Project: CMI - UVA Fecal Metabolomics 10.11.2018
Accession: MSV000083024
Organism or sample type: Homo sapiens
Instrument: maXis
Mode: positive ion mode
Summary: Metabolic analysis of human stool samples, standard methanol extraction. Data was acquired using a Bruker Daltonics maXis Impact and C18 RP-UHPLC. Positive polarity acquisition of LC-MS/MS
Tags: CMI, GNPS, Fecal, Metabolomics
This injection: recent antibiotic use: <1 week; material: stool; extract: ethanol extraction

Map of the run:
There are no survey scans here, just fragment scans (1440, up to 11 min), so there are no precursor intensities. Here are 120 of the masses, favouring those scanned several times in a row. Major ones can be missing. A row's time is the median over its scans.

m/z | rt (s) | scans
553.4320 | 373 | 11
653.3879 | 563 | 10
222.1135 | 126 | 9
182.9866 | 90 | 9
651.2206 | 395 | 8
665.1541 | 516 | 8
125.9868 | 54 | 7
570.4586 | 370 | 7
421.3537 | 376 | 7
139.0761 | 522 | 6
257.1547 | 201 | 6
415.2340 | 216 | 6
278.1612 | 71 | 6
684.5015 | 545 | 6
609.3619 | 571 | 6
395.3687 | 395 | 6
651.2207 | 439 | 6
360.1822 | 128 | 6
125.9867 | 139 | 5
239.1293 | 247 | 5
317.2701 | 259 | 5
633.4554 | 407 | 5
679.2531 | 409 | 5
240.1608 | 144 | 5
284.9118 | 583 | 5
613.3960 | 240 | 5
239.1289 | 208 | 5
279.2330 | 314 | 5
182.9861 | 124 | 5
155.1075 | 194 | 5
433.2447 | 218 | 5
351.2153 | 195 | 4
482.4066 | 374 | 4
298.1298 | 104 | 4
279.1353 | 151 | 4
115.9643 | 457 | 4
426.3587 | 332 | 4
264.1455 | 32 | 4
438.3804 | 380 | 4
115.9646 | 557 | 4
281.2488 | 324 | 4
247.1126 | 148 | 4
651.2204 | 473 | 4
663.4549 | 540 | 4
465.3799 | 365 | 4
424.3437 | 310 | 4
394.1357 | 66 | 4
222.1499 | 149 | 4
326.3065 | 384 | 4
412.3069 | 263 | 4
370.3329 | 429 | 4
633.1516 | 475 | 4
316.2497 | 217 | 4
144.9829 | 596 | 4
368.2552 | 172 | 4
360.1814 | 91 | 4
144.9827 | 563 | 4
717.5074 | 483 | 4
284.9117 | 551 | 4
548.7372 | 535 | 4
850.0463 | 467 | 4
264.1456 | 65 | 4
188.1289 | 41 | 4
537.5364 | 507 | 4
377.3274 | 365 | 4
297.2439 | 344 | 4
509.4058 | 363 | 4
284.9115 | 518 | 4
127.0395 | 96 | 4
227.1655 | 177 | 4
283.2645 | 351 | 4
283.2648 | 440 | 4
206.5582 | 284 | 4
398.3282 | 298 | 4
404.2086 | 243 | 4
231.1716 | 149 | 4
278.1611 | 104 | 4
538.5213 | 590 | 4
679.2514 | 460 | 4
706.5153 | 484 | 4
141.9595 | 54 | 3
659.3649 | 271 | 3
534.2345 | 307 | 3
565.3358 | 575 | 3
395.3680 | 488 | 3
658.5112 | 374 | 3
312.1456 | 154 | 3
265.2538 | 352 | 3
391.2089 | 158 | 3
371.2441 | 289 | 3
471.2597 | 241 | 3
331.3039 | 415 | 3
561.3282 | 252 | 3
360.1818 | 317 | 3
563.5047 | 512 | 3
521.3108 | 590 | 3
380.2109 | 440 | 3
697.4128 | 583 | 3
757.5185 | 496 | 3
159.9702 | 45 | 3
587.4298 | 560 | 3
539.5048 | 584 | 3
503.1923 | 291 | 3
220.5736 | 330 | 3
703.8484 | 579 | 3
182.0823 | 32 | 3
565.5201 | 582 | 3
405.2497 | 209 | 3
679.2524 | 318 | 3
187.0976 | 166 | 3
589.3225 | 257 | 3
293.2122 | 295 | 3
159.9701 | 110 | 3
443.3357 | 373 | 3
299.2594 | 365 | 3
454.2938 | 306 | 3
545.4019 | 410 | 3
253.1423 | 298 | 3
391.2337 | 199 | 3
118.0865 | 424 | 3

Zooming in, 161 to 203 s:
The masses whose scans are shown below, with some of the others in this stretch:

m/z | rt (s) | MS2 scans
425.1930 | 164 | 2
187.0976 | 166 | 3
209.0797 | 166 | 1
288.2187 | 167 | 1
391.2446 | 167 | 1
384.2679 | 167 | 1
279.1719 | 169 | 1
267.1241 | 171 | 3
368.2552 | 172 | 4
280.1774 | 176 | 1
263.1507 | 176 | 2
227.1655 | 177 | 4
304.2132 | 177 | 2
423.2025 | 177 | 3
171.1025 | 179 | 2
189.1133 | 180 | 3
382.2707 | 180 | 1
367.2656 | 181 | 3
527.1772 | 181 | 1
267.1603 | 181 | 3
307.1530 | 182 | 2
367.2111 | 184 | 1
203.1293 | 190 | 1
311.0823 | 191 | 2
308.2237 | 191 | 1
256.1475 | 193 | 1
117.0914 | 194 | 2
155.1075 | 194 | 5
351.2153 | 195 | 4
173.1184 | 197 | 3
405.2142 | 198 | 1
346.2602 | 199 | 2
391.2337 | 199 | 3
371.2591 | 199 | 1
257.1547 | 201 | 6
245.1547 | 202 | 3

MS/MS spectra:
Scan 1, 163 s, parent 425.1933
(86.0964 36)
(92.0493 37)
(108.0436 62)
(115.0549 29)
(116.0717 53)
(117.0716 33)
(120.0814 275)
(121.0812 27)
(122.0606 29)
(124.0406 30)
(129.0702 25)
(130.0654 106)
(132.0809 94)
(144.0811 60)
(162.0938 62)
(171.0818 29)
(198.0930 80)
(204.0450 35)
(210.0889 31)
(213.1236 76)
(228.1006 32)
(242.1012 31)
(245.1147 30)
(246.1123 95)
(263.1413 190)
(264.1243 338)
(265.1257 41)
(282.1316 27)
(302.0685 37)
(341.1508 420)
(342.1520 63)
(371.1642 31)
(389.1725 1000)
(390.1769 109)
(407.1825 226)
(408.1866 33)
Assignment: Likely formula C20H28N2O8 ([M+H]+, ion C20H29N2O8+). (p = 0.97).
Ranked candidates for C20H28N2O8 [M+H]+:
- O=C(CNC(Cc1ccccc1)C(=O)N1CCCC1C(=O)O)C(O)C(O)C(O)CO (in silico), p=0.11
- O=C(O)C1CCCN1C(=O)C(Cc1ccccc1)NCC1(O)OC(CO)C(O)C1O (in silico), p=0.04
- other, p=0.85
Peaks:
- 407.1825: C20H27N2O7+ loss of H2O
- 389.1725: C20H25N2O6+ loss of 2 H2O
- 341.1508: C19H21N2O4+
- 264.1243: C14H18NO4+ loss of C6H11NO4
- 263.1413: C14H19N2O3+ loss of C6H10O5
- 246.1123: C14H16NO3+ loss of C6H13NO5
- 213.1236: C10H17N2O3+
- 198.0930: C13H12NO+
- 144.0811: C10H10N+
- 132.0809: C9H10N+
- 130.0654: C9H8N+
- 120.0814: C8H10N+
- 116.0717: C5H10NO2+

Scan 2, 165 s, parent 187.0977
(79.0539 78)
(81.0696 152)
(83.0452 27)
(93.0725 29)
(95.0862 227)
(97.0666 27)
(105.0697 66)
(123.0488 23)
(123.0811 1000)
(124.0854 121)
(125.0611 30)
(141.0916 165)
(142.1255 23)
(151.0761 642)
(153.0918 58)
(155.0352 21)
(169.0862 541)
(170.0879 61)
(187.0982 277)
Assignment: Likely formula C9H14O4 ([M+H]+, ion C9H15O4+). (p = 0.96).
Ranked candidates for C9H14O4 [M+H]+:
- 3-(7-oxooxepan-2-yl)propanoic acid, O=C(O)CCC1CCCCC(=O)O1, p=0.06
- other, p=0.94
Peaks:
- 187.0982: precursor
- 169.0862: C9H13O3+ loss of H2O
- 151.0761: C9H11O2+ loss of 2 H2O
- 141.0916: C8H13O2+ loss of CH2O2
- 123.0811: C8H11O+ loss of CH2O2 + H2O
- 105.0697: C8H9+
- 95.0862: C7H11+ loss of C2H4O4
- 81.0696: C6H9+ loss of C3H6O4
- 79.0539: C6H7+ loss of C3H8O4

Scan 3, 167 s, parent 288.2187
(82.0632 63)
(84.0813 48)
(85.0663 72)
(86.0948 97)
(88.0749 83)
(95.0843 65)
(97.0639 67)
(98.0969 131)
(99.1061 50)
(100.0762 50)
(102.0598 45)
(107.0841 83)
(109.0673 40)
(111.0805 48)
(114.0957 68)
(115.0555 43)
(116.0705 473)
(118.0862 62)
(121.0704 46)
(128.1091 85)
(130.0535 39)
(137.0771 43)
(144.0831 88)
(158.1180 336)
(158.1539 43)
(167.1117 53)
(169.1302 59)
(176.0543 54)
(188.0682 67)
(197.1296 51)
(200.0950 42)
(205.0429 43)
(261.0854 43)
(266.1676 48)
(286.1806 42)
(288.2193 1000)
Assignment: Best ion formula, uncertain: C15H30NO4+.

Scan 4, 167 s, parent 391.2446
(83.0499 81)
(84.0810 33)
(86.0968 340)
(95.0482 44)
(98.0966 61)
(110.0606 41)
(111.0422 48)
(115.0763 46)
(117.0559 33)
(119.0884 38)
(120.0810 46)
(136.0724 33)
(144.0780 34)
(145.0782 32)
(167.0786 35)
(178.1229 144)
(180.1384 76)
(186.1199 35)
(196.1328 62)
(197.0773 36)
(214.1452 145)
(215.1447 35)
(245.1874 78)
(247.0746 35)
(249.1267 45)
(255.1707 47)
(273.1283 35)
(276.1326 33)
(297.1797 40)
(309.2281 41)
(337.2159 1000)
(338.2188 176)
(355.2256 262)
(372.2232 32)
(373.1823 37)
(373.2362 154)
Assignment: Likely formula C18H34N2O7 ([M+H]+, ion C18H35N2O7+).

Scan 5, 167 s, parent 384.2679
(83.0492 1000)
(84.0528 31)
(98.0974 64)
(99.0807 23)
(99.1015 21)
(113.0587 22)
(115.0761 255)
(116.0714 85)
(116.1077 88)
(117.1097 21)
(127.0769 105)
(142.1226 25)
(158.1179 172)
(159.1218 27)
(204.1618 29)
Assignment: Low-mass fragments fit 116.1077 C6H14NO+, 116.0714 C5H10NO2+, 115.0761 C6H11O2+, 98.0974 C6H12N+. Tentative formulas, best first: C21H39NO3P+, score 0.21. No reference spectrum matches.

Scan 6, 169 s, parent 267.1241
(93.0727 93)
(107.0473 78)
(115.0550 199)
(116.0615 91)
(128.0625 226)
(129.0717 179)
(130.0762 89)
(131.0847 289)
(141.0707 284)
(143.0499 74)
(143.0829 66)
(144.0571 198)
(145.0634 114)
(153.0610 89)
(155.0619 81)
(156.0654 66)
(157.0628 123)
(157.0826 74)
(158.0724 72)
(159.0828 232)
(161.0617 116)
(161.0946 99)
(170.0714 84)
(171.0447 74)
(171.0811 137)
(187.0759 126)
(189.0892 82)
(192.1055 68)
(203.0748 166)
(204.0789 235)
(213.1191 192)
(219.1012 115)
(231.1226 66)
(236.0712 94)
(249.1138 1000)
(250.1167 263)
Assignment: Composition C14H19O5+; not identified further. (p = 0.98).
Peaks:
- 249.1138: C14H17O4+ loss of H2O
- 204.0789: C12H12O3+•
- 187.0759: C12H11O2+
- 171.0811: C12H11O+
- 171.0447: C11H7O2+
- 144.0571: C10H8O+•
- 143.0499: C10H7O+
- 141.0707: C11H9+
- 128.0625: C10H8+•
- 115.0550: C9H7+ loss of C5H12O5

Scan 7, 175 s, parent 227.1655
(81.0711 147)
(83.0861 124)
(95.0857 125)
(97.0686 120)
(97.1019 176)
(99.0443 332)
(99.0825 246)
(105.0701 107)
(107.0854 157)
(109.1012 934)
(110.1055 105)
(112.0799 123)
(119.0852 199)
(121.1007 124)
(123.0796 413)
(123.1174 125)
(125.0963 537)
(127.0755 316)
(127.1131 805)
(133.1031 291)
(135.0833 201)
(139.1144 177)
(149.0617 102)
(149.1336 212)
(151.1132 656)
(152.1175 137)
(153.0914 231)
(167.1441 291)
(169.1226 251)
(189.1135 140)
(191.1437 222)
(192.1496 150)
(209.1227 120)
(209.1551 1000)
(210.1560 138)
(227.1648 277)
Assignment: Composition C13H23O3+; not identified further. (p = 1.00).
Peaks:
- 227.1648: precursor
- 209.1551: C13H21O2+ loss of H2O
- 191.1437: C13H19O+ loss of 2 H2O
- 169.1226: C10H17O2+ loss of C3H6O
- 167.1441: C11H19O+ loss of C2H4O2
- 153.0914: C9H13O2+ loss of C4H10O
- 151.1132: C10H15O+ loss of C3H8O2
- 149.1336: C11H17+ loss of C2H6O3
- 127.1131: C8H15O+ loss of C5H8O2
- 127.0755: C7H11O2+ loss of C6H12O
- 125.0963: C8H13O+ loss of C5H10O2
- 123.1174: C9H15+ loss of C4H8O3
- 119.0852: C9H11+
- 109.1012: C8H13+ loss of C5H10O3
- 107.0854: C8H11+ loss of C5H12O3
- 105.0701: C8H9+
- 99.0443: C5H7O2+ loss of C8H16O
- 97.1019: C7H13+ loss of C6H10O3
- 95.0857: C7H11+ loss of C6H12O3
- 83.0861: C6H11+ loss of C7H12O3
- 81.0711: C6H9+ loss of C7H14O3

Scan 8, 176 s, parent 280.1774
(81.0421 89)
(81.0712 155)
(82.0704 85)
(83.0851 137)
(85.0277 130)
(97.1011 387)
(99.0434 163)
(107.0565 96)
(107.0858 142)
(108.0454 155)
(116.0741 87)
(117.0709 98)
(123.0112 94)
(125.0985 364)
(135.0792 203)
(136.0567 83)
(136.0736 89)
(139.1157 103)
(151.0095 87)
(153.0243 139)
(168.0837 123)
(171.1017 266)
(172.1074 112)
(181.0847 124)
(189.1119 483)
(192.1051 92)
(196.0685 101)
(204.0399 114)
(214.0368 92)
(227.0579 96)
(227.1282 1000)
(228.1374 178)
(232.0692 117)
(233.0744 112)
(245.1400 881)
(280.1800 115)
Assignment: Tentatively the lipid MG 9:1;O2 (C12H22O6, [M+NH4]+). (p = 0.58).
Peaks:
- 280.1800: precursor
- 245.1400: C12H21O5+ loss of H2O + NH3
- 227.1282: C12H19O4+ loss of 2 H2O + NH3
- 171.1017: C9H15O3+
- 117.0709: C9H9+
- 107.0858: C8H11+
- 97.1011: C7H13+ loss of C5H13NO6
- 83.0851: C6H11+ loss of C6H15NO6
- 81.0712: C6H9+

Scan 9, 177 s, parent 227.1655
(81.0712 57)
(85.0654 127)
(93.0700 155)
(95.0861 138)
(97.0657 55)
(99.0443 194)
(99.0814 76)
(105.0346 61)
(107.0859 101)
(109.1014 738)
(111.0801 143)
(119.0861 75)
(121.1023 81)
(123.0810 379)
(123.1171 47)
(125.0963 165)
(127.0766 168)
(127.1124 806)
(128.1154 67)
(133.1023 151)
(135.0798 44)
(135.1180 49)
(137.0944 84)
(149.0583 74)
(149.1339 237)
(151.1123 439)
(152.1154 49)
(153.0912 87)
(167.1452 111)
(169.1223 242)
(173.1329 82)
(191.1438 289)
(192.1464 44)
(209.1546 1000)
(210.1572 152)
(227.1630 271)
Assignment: Composition C13H23O3+; not identified further. (p = 1.00).
Peaks:
- 227.1630: precursor
- 209.1546: C13H21O2+ loss of H2O
- 191.1438: C13H19O+ loss of 2 H2O
- 173.1329: C13H17+ loss of 3 H2O
- 169.1223: C10H17O2+ loss of C3H6O
- 153.0912: C9H13O2+ loss of C4H10O
- 151.1123: C10H15O+ loss of C3H8O2
- 149.1339: C11H17+ loss of C2H6O3
- 135.1180: C10H15+ loss of C3H8O3
- 133.1023: C10H13+
- 127.1124: C8H15O+ loss of C5H8O2
- 127.0766: C7H11O2+ loss of C6H12O
- 125.0963: C8H13O+ loss of C5H10O2
- 123.1171: C9H15+ loss of C4H8O3
- 123.0810: C8H11O+ loss of C5H12O2
- 121.1023: C9H13+ loss of C4H10O3
- 119.0861: C9H11+
- 111.0801: C7H11O+ loss of C6H12O2
- 109.1014: C8H13+ loss of C5H10O3
- 107.0859: C8H11+ loss of C5H12O3
- 105.0346: C7H5O+
- 99.0814: C6H11O+ loss of C7H12O2
- 99.0443: C5H7O2+ loss of C8H16O
- 97.0657: C6H9O+ loss of C7H14O2
- 95.0861: C7H11+ loss of C6H12O3
- 93.0700: C7H9+ loss of C6H14O3
- 85.0654: C5H9O+ loss of C8H14O2
- 81.0712: C6H9+ loss of C7H14O3

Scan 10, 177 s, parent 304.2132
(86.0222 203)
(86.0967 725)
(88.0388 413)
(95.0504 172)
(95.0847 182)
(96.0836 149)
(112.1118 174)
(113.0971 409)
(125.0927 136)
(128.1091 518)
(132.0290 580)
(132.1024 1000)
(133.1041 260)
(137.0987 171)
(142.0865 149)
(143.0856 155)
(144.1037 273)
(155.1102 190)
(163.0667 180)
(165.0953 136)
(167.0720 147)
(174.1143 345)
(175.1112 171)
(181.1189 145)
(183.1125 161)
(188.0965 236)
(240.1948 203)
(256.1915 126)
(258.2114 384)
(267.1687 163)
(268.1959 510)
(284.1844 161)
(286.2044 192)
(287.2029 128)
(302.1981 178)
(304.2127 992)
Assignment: Best ion formula, uncertain: C15H30NO5+. This scan alone may not settle the call.

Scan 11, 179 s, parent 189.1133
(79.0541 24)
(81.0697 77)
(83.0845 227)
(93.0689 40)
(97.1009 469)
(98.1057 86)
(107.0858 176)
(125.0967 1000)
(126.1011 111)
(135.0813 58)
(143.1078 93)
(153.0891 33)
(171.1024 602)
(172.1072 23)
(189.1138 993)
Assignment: [M+H]+ of Azelaic acid (C9H16O4); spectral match. O=C(O)CCCCCCCC(=O)O Lipid shorthand: FA 9:1;O2. Compound class: Fatty Acyls.
Peaks:
- 189.1138: precursor
- 171.1024: C9H15O3+ loss of H2O
- 143.1078: C8H15O2+ loss of CH2O2
- 135.0813: C9H11O+ loss of 3 H2O
- 125.0967: C8H13O+ loss of CH2O2 + H2O
- 107.0858: C8H11+
- 97.1009: C7H13+ loss of C2H4O4

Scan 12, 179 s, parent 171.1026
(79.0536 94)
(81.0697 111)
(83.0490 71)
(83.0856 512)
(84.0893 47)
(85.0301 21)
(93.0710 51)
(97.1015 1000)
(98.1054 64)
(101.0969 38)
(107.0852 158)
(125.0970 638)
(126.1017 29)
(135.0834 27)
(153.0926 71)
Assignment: Comes out with scan 11, and the two masses fit one molecule, C9H16O4, as [M+H]+ there and [M+H-H2O]+ here. That would make the ion C9H15O3+.
Peaks:
- 153.0926: C9H13O2+ loss of H2O
- 125.0970: C8H13O+ loss of CH2O2
- 107.0852: C8H11+ loss of CH2O2 + H2O
- 97.1015: C7H13+ loss of C2H2O3
- 93.0710: C7H9+ loss of C2H6O3
- 83.0856: C6H11+ loss of C3H4O3
- 83.0490: C5H7O+ loss of C4H8O2
- 81.0697: C6H9+ loss of C3H6O3

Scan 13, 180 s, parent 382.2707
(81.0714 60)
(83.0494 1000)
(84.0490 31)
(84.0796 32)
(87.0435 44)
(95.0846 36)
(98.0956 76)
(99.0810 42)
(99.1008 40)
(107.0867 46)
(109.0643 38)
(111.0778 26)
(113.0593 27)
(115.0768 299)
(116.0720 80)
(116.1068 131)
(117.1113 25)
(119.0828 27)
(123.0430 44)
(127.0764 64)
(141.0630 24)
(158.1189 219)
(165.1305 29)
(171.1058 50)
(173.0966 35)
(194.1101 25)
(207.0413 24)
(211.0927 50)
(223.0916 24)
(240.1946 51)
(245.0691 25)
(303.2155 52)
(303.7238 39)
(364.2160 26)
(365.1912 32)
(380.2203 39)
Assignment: Low-mass fragments fit 158.1189 C8H16NO2+, 127.0764 C7H11O2+. No confident formula. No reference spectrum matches.

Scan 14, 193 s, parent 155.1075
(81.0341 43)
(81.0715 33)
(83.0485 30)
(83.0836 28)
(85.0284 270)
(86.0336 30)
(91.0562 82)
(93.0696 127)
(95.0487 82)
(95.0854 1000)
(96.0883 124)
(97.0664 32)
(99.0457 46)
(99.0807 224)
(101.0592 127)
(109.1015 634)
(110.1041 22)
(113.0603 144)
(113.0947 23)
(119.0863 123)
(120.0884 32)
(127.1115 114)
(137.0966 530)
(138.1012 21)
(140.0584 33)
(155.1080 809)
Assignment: Composition C9H15O2+; not identified further. (p = 1.00).
Peaks:
- 155.1080: precursor
- 137.0966: C9H13O+ loss of H2O
- 127.1115: C8H15O+ loss of CO
- 119.0863: C9H11+ loss of 2 H2O
- 113.0603: C6H9O2+ loss of C3H6
- 109.1015: C8H13+ loss of CH2O2
- 101.0592: C5H9O2+ loss of C4H6
- 99.0807: C6H11O+ loss of C3H4O
- 95.0854: C7H11+ loss of C2H4O2
- 95.0487: C6H7O+ loss of C3H8O
- 93.0696: C7H9+ loss of C2H6O2
- 85.0284: C4H5O2+ loss of C5H10
- 81.0341: C5H5O+ loss of C4H10O

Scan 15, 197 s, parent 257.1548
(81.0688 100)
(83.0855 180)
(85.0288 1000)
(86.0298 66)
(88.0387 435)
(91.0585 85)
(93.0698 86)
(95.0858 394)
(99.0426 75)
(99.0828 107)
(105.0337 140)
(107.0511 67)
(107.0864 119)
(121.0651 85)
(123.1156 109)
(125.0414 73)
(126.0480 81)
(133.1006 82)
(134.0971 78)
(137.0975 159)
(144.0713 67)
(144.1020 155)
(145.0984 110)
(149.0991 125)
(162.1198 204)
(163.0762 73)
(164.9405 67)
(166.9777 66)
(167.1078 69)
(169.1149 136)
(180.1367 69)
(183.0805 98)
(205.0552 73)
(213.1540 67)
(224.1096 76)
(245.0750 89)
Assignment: Composition C17H21O2+; not identified further. (p = 0.91).
Peaks:
- 183.0805: C13H11O+ loss of C4H10O
- 167.1078: C10H15O2+ loss of C7H6
- 163.0762: C10H11O2+ loss of C7H10
- 137.0975: C9H13O+ loss of C8H8O
- 121.0651: C8H9O+ loss of C9H12O
- 107.0864: C8H11+ loss of C9H10O2
- 105.0337: C7H5O+ loss of C10H16O
- 95.0858: C7H11+ loss of C10H10O2
- 93.0698: C7H9+ loss of C10H12O2
- 85.0288: C4H5O2+ loss of C13H16
- 83.0855: C6H11+ loss of C11H10O2

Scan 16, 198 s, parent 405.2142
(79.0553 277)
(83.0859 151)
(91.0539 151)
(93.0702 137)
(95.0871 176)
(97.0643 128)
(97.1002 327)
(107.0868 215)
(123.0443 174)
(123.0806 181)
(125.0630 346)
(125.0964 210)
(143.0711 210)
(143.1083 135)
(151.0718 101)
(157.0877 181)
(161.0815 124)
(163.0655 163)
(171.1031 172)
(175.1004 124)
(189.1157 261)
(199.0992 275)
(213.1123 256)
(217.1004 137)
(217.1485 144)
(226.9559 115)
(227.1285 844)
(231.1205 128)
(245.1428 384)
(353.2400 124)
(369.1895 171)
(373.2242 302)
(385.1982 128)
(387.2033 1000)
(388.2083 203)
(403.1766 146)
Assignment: Best ion formula, uncertain: C19H33O9+. This scan alone may not settle the call. (p = 0.73).
Peaks:
- 387.2033: C19H31O8+ loss of H2O
- 227.1285: C12H19O4+ loss of C7H14O5
- 213.1123: C11H17O4+ loss of C8H16O5
- 171.1031: C9H15O3+
- 161.0815: C7H13O4+
- 143.0711: C7H11O3+
- 125.0964: C8H13O+
- 123.0806: C8H11O+
- 123.0443: C7H7O2+
- 107.0868: C8H11+
- 97.0643: C6H9O+
- 93.0702: C7H9+
- 91.0539: C7H7+
- 83.0859: C6H11+
- 79.0553: C6H7+

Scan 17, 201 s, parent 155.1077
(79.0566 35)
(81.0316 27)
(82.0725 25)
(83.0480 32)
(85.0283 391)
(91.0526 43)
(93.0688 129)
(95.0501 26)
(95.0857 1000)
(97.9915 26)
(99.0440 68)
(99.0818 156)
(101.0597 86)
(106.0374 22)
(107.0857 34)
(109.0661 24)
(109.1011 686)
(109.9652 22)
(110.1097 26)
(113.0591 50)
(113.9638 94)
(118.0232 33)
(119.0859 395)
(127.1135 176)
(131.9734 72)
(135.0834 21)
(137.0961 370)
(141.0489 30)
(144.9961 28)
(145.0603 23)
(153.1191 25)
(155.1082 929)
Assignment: Composition C9H15O2+; not identified further. (p = 1.00).
Peaks:
- 155.1082: precursor
- 137.0961: C9H13O+ loss of H2O
- 119.0859: C9H11+ loss of 2 H2O
- 109.1011: C8H13+ loss of CH2O2
- 101.0597: C5H9O2+ loss of C4H6
- 99.0818: C6H11O+ loss of C3H4O
- 99.0440: C5H7O2+ loss of C4H8
- 95.0857: C7H11+ loss of C2H4O2
- 85.0283: C4H5O2+ loss of C5H10

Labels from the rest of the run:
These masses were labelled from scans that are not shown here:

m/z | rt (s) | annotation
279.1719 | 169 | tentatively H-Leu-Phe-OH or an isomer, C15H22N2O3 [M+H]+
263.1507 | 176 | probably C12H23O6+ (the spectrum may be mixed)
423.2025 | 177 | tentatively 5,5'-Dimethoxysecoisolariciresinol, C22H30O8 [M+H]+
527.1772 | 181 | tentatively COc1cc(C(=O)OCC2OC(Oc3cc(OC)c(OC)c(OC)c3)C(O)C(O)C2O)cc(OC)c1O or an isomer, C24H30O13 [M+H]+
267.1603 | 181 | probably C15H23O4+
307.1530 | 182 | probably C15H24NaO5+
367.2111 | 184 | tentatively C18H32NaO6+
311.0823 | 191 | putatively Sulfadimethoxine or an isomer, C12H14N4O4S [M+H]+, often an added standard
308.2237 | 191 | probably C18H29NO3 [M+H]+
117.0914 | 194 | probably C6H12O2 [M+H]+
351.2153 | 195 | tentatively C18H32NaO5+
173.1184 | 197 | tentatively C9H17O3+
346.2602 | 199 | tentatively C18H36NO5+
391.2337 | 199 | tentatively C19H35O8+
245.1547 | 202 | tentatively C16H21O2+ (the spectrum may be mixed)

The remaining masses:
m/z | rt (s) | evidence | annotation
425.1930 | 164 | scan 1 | probably C20H28N2O8 [M+H]+
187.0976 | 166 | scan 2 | probably C9H14O4 [M+H]+
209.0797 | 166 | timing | probably [M+Na]+ of the molecule that gives 187.0976 (C9H14O4)
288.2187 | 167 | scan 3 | tentatively C15H30NO4+
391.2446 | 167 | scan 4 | probably C18H34N2O7 [M+H]+
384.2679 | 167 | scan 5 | unassigned
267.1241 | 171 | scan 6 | C14H19O5+
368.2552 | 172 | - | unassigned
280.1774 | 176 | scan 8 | tentatively MG 9:1;O2, C12H22O6 [M+NH4]+
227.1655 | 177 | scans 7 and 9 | C13H23O3+
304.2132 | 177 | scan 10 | tentatively C15H30NO5+
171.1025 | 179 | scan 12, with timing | probably [M+H-H2O]+ of the molecule that gives 189.1133 (putatively Azelaic acid)
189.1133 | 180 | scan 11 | putatively Azelaic acid, C9H16O4 [M+H]+
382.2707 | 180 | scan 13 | unassigned
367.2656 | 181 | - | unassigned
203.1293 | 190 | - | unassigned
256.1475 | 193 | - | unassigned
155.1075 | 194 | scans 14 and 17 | C9H15O2+
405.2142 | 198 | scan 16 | tentatively C19H33O9+
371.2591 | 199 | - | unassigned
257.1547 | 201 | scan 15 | C17H21O2+

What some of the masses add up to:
- At 166 s, 2 masses probably come from one molecule, C9H14O4: 187.0976 [M+H]+ and 209.0797 [M+Na]+.
- At 180 s, 2 masses probably come from one molecule, putatively Azelaic acid (C9H16O4): 189.1133 [M+H]+ and 171.1025 [M+H-H2O]+.